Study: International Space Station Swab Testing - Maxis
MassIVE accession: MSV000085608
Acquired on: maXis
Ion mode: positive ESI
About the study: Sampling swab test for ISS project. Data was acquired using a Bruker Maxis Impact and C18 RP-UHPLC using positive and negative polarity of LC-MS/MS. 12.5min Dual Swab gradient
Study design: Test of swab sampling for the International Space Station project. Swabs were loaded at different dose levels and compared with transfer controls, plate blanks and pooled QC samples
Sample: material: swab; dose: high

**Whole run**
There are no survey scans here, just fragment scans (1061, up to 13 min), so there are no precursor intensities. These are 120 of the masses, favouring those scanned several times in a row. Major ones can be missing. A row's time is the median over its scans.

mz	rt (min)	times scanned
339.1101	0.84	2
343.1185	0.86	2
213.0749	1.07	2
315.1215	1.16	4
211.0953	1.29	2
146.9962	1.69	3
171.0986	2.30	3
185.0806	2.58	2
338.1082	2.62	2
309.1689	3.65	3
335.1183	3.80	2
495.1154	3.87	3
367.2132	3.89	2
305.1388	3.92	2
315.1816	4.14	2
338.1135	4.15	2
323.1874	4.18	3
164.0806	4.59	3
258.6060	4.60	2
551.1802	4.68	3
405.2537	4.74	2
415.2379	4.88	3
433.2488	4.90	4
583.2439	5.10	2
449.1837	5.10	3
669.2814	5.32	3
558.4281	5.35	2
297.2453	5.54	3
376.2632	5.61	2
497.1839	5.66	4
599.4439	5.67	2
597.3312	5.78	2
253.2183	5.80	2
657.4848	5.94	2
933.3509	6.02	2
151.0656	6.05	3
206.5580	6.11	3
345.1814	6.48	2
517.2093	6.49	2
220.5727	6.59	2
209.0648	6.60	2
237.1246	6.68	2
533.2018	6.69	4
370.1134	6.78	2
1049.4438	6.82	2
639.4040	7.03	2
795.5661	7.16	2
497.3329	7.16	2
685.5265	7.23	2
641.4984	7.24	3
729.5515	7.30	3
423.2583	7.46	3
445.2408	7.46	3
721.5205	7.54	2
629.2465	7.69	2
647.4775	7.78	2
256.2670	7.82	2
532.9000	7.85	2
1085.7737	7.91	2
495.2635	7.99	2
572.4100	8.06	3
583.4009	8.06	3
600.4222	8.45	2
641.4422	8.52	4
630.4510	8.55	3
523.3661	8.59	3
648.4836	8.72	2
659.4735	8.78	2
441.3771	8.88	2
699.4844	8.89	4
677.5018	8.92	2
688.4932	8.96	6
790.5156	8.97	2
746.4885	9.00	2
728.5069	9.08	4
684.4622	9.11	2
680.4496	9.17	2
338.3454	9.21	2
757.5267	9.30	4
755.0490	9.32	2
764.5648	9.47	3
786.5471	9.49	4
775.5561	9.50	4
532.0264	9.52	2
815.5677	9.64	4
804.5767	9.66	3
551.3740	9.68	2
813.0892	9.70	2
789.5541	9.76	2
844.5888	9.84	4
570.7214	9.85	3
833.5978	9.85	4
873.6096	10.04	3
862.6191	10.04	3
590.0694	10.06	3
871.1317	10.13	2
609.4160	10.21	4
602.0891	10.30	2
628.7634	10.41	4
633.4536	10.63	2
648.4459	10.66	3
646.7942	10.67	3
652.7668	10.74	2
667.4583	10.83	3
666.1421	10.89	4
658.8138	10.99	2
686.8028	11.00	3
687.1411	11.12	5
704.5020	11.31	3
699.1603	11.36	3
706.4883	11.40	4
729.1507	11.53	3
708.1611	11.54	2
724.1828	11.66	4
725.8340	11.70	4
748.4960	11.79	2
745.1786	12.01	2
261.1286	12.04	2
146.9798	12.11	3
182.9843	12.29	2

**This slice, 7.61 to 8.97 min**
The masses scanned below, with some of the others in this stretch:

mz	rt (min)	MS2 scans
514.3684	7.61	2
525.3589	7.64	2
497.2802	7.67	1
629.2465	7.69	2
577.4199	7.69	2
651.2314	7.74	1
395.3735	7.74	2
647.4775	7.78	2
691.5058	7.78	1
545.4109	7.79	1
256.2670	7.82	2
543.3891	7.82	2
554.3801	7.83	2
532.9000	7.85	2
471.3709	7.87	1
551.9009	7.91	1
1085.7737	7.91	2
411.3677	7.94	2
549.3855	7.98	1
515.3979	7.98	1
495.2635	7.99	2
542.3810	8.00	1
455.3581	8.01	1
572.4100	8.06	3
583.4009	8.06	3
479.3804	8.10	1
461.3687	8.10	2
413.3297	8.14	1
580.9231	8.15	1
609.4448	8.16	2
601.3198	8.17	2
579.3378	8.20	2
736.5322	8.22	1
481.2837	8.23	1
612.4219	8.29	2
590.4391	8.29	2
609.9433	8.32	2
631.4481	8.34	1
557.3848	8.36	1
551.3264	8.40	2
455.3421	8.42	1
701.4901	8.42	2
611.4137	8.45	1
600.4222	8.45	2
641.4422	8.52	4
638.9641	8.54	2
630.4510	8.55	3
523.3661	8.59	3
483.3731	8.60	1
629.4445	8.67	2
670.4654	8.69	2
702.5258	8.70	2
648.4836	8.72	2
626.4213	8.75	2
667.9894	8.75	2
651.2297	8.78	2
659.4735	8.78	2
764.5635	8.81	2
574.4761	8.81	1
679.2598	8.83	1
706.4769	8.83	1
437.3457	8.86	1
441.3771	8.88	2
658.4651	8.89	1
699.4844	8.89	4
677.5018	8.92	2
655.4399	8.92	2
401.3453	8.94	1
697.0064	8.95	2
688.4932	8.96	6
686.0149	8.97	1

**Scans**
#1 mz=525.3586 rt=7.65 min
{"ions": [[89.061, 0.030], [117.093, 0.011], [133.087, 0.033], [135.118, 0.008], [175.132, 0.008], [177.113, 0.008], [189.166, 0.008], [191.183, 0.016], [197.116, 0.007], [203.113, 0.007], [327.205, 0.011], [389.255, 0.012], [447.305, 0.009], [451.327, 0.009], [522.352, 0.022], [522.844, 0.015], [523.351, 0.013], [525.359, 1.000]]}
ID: Low-mass fragments fit 135.118 C10H15+, 117.093 C6H13O2+, 89.061 C4H9O2+.

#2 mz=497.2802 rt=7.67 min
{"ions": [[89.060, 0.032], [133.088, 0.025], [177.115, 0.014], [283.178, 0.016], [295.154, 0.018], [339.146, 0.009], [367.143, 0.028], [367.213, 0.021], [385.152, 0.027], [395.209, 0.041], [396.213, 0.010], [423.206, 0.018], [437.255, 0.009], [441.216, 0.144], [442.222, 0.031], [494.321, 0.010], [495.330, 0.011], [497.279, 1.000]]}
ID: Precursor loses C4H8 to 441.216. Low-mass fragments fit 89.060 C4H9O2+.

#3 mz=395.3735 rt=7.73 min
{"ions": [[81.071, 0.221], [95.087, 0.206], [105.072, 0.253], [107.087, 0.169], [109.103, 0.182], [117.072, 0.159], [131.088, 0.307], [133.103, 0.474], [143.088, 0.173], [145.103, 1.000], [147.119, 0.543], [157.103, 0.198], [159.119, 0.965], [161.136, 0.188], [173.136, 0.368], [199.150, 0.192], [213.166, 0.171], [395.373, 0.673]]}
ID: Low-mass fragments fit 109.103 C8H13+, 107.087 C8H11+, 95.087 C7H11+, 81.071 C6H9+.

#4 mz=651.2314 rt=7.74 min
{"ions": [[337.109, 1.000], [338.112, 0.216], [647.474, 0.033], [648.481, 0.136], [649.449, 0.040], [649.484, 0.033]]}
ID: Formula candidates: C31H39O15+, score 0.20.

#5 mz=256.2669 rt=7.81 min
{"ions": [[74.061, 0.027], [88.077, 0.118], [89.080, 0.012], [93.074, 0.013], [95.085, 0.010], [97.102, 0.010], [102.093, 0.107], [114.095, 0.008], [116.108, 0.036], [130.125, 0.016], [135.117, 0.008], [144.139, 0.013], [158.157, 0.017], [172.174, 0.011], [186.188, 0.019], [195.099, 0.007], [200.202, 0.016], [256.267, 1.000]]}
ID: Tentatively amylamine-C11:0, CCCCCCCCCCC(=O)NCCCCC or a related isomer (C16H33NO, [M+H]+). Estimated probability 0.65. Class: Fatty Acyls. A better scan would help confirm this.

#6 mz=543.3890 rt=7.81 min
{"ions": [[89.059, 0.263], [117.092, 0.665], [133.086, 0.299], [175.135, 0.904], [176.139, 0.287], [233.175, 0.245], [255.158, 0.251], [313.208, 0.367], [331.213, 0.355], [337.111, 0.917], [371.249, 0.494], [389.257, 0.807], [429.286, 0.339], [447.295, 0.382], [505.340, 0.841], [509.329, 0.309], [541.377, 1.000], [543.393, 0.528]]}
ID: Low-mass fragments fit 89.059 C4H9O2+.

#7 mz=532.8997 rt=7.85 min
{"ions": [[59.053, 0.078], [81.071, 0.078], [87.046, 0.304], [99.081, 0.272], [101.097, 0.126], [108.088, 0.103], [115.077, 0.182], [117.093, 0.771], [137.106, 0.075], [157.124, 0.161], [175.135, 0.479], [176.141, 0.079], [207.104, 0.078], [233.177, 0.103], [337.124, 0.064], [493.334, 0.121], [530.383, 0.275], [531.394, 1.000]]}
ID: Low-mass fragments fit 87.046 C4H7O2+, 81.071 C6H9+.

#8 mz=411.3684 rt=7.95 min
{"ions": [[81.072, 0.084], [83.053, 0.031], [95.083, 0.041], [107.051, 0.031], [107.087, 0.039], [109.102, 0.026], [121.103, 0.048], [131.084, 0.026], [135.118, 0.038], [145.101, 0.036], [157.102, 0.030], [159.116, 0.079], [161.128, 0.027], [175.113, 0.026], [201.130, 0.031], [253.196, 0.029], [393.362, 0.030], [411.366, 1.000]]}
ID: Precursor loses H2O to 393.362. Low-mass fragments fit 135.118 C10H15+, 121.103 C9H13+, 109.102 C8H13+, 107.087 C8H11+.

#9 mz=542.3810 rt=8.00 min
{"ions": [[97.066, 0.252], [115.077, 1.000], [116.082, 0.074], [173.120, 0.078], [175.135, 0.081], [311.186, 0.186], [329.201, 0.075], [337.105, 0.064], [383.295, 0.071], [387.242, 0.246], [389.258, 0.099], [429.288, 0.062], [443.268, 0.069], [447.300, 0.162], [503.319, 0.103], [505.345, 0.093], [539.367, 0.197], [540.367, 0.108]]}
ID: Low-mass fragments fit 115.077 C6H11O2+. Formula candidates: C33H52NO5+, score 0.14.

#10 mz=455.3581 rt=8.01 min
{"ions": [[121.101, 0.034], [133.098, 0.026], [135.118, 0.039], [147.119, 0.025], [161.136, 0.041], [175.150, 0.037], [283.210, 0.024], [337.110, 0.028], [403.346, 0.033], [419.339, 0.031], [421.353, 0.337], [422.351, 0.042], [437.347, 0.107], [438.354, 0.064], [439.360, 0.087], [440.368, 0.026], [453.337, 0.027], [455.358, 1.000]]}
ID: Precursor loses H2O to 437.347. Low-mass fragments fit 135.118 C10H15+. Formula candidates: C27H51O3S+, score 0.11.

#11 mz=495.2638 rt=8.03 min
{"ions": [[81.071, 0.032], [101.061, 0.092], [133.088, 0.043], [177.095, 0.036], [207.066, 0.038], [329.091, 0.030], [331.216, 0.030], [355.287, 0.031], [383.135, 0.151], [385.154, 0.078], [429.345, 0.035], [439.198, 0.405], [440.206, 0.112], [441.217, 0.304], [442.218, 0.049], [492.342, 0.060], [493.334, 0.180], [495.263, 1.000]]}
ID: Precursor loses C4H8 to 439.198. Composition C30H40O4P+; not identified further. A better scan would help confirm this.

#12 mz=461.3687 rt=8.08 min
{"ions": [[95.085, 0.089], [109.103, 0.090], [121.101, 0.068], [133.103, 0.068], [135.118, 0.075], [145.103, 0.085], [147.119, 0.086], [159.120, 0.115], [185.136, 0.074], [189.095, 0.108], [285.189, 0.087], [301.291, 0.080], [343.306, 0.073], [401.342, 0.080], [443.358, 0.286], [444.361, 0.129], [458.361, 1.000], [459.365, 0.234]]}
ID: Precursor loses H2O to 443.358. Low-mass fragments fit 135.118 C10H15+, 109.103 C8H13+.

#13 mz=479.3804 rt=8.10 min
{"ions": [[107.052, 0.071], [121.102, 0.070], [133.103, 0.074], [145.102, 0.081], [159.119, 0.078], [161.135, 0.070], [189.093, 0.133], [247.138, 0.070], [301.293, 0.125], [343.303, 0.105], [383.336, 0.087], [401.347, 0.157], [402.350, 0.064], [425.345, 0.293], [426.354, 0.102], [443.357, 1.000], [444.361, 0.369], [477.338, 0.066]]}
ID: Precursor loses 2 H2O to 443.357.

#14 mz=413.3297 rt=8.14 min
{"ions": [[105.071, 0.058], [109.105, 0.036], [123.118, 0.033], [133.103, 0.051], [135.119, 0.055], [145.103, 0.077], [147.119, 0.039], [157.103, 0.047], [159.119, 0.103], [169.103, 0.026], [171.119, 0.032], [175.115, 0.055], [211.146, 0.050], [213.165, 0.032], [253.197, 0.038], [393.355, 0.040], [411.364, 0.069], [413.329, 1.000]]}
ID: Tentative composition C24H45O5+. This spectrum alone may not be enough to confirm it. Estimated probability 0.60.

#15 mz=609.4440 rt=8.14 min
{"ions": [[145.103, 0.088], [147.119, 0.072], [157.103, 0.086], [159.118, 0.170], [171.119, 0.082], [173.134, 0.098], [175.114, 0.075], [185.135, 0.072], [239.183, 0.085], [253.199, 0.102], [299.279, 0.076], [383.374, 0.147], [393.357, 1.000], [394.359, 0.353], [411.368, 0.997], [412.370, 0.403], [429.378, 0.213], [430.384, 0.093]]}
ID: Precursor loses C6H12O6 to 429.378. Assigned ions: 429.378 C29H49O2+, 411.368 C29H47O+, 159.118 C12H15+. Likely formula C35H60O8 ([M+H]+, ion C35H61O8+). Estimated probability 0.84. Class: Steroids and steroid derivatives.

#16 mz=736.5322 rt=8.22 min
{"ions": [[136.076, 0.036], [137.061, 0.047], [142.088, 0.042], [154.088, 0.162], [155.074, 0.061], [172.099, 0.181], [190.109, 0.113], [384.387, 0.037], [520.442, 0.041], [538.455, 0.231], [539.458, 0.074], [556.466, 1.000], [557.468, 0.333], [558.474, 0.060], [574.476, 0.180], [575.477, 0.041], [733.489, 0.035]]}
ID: Precursor loses C6H10O5 to 574.476, C6H12O6 to 556.466. Formula candidates: C42H75NO7P+, score 0.12.

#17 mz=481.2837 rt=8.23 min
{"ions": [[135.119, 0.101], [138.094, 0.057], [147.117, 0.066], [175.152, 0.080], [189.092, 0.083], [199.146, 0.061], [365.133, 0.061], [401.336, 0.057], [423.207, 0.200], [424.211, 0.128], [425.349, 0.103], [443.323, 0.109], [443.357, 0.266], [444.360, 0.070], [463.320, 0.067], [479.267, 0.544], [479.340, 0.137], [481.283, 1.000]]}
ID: Tentative composition C32H37N2O2+. A better scan would help confirm this.

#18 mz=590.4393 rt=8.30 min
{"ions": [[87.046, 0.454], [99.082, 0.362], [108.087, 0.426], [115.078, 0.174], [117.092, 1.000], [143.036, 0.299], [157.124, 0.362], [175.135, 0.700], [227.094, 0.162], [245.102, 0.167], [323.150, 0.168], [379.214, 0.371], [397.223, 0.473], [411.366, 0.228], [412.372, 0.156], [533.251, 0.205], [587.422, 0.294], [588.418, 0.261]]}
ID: Low-mass fragments fit 157.124 C9H17O2+, 115.078 C6H11O2+, 87.046 C4H7O2+. Formula candidates: C35H60NO6+, score 0.26.

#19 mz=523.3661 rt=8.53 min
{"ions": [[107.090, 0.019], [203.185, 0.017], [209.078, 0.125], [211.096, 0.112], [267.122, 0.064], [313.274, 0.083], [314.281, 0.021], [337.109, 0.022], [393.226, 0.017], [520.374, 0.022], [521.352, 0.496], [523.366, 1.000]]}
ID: Assigned product ions: 313.274 C19H37O3+, 209.078 C9H14NaO4+. Tentative composition C28H52NaO7+.

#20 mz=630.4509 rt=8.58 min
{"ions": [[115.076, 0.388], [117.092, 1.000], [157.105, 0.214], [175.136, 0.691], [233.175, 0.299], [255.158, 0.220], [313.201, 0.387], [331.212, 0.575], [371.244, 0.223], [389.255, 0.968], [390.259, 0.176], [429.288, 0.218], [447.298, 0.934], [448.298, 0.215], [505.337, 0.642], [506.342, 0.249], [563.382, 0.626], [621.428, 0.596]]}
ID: Unknown.

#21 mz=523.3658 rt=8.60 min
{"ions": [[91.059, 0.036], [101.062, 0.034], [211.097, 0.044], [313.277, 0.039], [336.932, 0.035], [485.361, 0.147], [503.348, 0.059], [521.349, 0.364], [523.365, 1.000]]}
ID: Tentative composition C28H52NaO7+. A better scan would help confirm this.

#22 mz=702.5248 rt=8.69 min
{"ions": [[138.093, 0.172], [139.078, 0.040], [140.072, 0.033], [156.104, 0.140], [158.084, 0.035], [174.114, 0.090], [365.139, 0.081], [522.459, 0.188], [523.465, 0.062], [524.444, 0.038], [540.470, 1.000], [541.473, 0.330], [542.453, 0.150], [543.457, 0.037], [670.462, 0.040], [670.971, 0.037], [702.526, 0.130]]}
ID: Precursor loses C6H10O5 to 540.470, C6H12O6 to 522.459. Fragment formulas: 540.470 C32H62NO5+, 522.459 C32H60NO4+. A weak lead: HexCer 32:2;O4, C38H71NO10, [M+H]+. Estimated probability 0.59.

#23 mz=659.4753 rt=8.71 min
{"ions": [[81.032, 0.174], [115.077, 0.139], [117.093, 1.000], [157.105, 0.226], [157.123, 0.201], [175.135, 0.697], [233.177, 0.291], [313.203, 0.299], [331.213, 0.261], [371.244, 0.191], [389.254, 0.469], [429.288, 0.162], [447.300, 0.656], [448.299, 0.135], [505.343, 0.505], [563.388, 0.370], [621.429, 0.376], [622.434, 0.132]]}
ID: Low-mass fragments fit 115.077 C6H11O2+.

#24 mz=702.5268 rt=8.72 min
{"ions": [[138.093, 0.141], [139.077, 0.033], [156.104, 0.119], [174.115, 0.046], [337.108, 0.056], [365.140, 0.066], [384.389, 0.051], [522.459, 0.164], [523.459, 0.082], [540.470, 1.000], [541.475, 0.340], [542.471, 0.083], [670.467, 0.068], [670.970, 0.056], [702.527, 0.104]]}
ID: Precursor loses C6H10O5 to 540.470. Low-mass fragments fit 156.104 C8H14NO2+.

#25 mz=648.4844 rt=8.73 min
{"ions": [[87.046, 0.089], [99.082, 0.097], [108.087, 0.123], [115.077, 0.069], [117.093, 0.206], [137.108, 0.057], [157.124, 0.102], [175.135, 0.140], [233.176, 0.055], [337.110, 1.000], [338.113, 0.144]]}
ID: Low-mass fragments fit 99.082 C6H11O+, 87.046 C4H7O2+.

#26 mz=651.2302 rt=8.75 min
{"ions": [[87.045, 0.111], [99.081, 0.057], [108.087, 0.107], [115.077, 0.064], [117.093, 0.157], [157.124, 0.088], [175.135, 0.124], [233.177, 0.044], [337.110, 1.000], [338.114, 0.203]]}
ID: Low-mass fragments fit 87.045 C4H7O2+.

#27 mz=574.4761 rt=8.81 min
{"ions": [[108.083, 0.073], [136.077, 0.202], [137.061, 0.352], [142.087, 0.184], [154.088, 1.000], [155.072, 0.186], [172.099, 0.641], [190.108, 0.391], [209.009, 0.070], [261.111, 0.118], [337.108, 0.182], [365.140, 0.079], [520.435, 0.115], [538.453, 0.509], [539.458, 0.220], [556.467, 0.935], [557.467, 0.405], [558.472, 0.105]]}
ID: Precursor loses H2O to 556.467, 2 H2O to 538.453.

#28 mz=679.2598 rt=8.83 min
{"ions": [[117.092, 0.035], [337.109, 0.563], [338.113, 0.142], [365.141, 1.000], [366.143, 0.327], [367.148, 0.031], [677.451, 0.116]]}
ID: Formula candidates: C33H43O15+, score 0.42.

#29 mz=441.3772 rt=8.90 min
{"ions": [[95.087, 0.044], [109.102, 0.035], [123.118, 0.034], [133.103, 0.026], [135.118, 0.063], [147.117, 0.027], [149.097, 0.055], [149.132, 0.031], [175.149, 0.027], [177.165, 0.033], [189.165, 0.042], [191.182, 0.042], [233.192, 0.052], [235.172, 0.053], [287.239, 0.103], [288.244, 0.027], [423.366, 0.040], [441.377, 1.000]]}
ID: Precursor loses H2O to 423.366. Tentatively 11-oxo-alpha-amyrin, CC1CCC2(C)CCC3(C)C(=CC(=O)C4C5(C)CCC(O)C(C)(C)C5CCC43C)C2C1C (C30H48O2, [M+H]+). Estimated probability 0.68. Class: Prenol lipids. A better scan would help confirm this.
Chance of each structure for C30H48O2 [M+H]+:
  11-oxo-alpha-amyrin, CC1CCC2(C)CCC3(C)C(=CC(=O)C4C5(C)CCC(O)C(C)(C)C5CCC43C)C2C1C 68%
  11-oxo-beta-amyrin, CC1(C)CCC2(C)CCC3(C)C(=CC(=O)C4C5(C)CCC(O)C(C)(C)C5CCC43C)C2C1 14%
  none of these 18%

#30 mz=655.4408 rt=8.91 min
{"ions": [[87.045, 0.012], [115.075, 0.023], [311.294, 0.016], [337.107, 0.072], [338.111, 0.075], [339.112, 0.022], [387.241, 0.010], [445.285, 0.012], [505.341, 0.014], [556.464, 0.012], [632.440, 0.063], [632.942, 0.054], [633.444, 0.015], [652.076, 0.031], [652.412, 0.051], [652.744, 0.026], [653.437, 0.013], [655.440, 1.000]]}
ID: Low-mass fragments fit 87.045 C4H7O2+.

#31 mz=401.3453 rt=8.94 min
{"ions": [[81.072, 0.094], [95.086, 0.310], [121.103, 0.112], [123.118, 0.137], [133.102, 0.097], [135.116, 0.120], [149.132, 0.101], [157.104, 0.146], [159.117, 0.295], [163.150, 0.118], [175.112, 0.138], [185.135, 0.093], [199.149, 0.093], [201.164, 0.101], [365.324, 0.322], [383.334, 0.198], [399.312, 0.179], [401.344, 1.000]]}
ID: Precursor loses H2O to 383.334, 2 H2O to 365.324. Tentative composition C27H45O2+. Estimated probability 0.84. Class: Steroids and steroid derivatives.
Chance of each structure for C27H44O2 [M+H]+:
  alfacalcidol, C=C1C(=CC=C2CCCC3(C)C2CCC3C(C)CCCC(C)C)CC(O)CC1O 10%
  7-Oxocholesterol, CC(C)CCCC(C)C1CCC2C3C(=O)C=C4CC(O)CCC4(C)C3CCC12C 6%
  3beta-hydroxy-5-cholesten-26-al, CC(C=O)CCCC(C)C1CCC2C3CC=C4CC(O)CCC4(C)C3CCC12C 6%
  none of these 78%

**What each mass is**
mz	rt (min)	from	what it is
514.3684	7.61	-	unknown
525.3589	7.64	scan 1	unknown
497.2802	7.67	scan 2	unknown
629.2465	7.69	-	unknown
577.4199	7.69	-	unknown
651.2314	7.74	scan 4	unknown
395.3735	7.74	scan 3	unknown
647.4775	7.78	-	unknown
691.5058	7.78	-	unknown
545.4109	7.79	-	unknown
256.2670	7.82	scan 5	tentatively amylamine-C11:0 or an isomer, C16H33NO [M+H]+
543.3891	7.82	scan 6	unknown
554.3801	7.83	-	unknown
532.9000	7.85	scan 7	unknown
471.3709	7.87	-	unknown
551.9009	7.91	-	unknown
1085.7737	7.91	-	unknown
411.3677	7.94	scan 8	unknown
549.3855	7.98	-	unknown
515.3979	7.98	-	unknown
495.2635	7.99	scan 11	probably C30H40O4P+
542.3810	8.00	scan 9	unknown
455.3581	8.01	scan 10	unknown
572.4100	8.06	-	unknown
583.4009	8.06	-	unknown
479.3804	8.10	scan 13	unknown
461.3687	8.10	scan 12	unknown
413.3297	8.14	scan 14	tentatively C24H45O5+
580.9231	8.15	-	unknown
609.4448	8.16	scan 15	probably C35H60O8 [M+H]+
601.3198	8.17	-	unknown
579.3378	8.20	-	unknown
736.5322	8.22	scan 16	unknown
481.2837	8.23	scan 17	tentatively C32H37N2O2+
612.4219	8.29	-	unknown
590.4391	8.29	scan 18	unknown
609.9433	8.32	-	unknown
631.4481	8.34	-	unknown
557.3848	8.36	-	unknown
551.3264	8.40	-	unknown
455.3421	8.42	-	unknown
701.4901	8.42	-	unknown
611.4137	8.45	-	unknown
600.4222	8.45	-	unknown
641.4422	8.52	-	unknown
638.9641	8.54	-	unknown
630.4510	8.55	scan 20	unknown
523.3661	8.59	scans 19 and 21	tentatively C28H52NaO7+
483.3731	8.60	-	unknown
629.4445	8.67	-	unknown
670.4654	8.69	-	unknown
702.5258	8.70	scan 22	tentatively HexCer 32:2;O4, C38H71NO10 [M+H]+
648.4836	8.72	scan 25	unknown
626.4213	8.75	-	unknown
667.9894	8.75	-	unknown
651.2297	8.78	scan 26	unknown
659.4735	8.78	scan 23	unknown
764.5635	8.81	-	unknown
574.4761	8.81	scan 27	unknown
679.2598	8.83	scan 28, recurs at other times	unknown (perhaps background, or a peak's tail)
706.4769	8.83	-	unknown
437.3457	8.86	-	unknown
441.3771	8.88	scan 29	tentatively 11-oxo-alpha-amyrin, C30H48O2 [M+H]+
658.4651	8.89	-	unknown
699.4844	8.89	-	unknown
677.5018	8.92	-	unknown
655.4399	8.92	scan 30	unknown
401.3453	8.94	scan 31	tentatively C27H45O2+
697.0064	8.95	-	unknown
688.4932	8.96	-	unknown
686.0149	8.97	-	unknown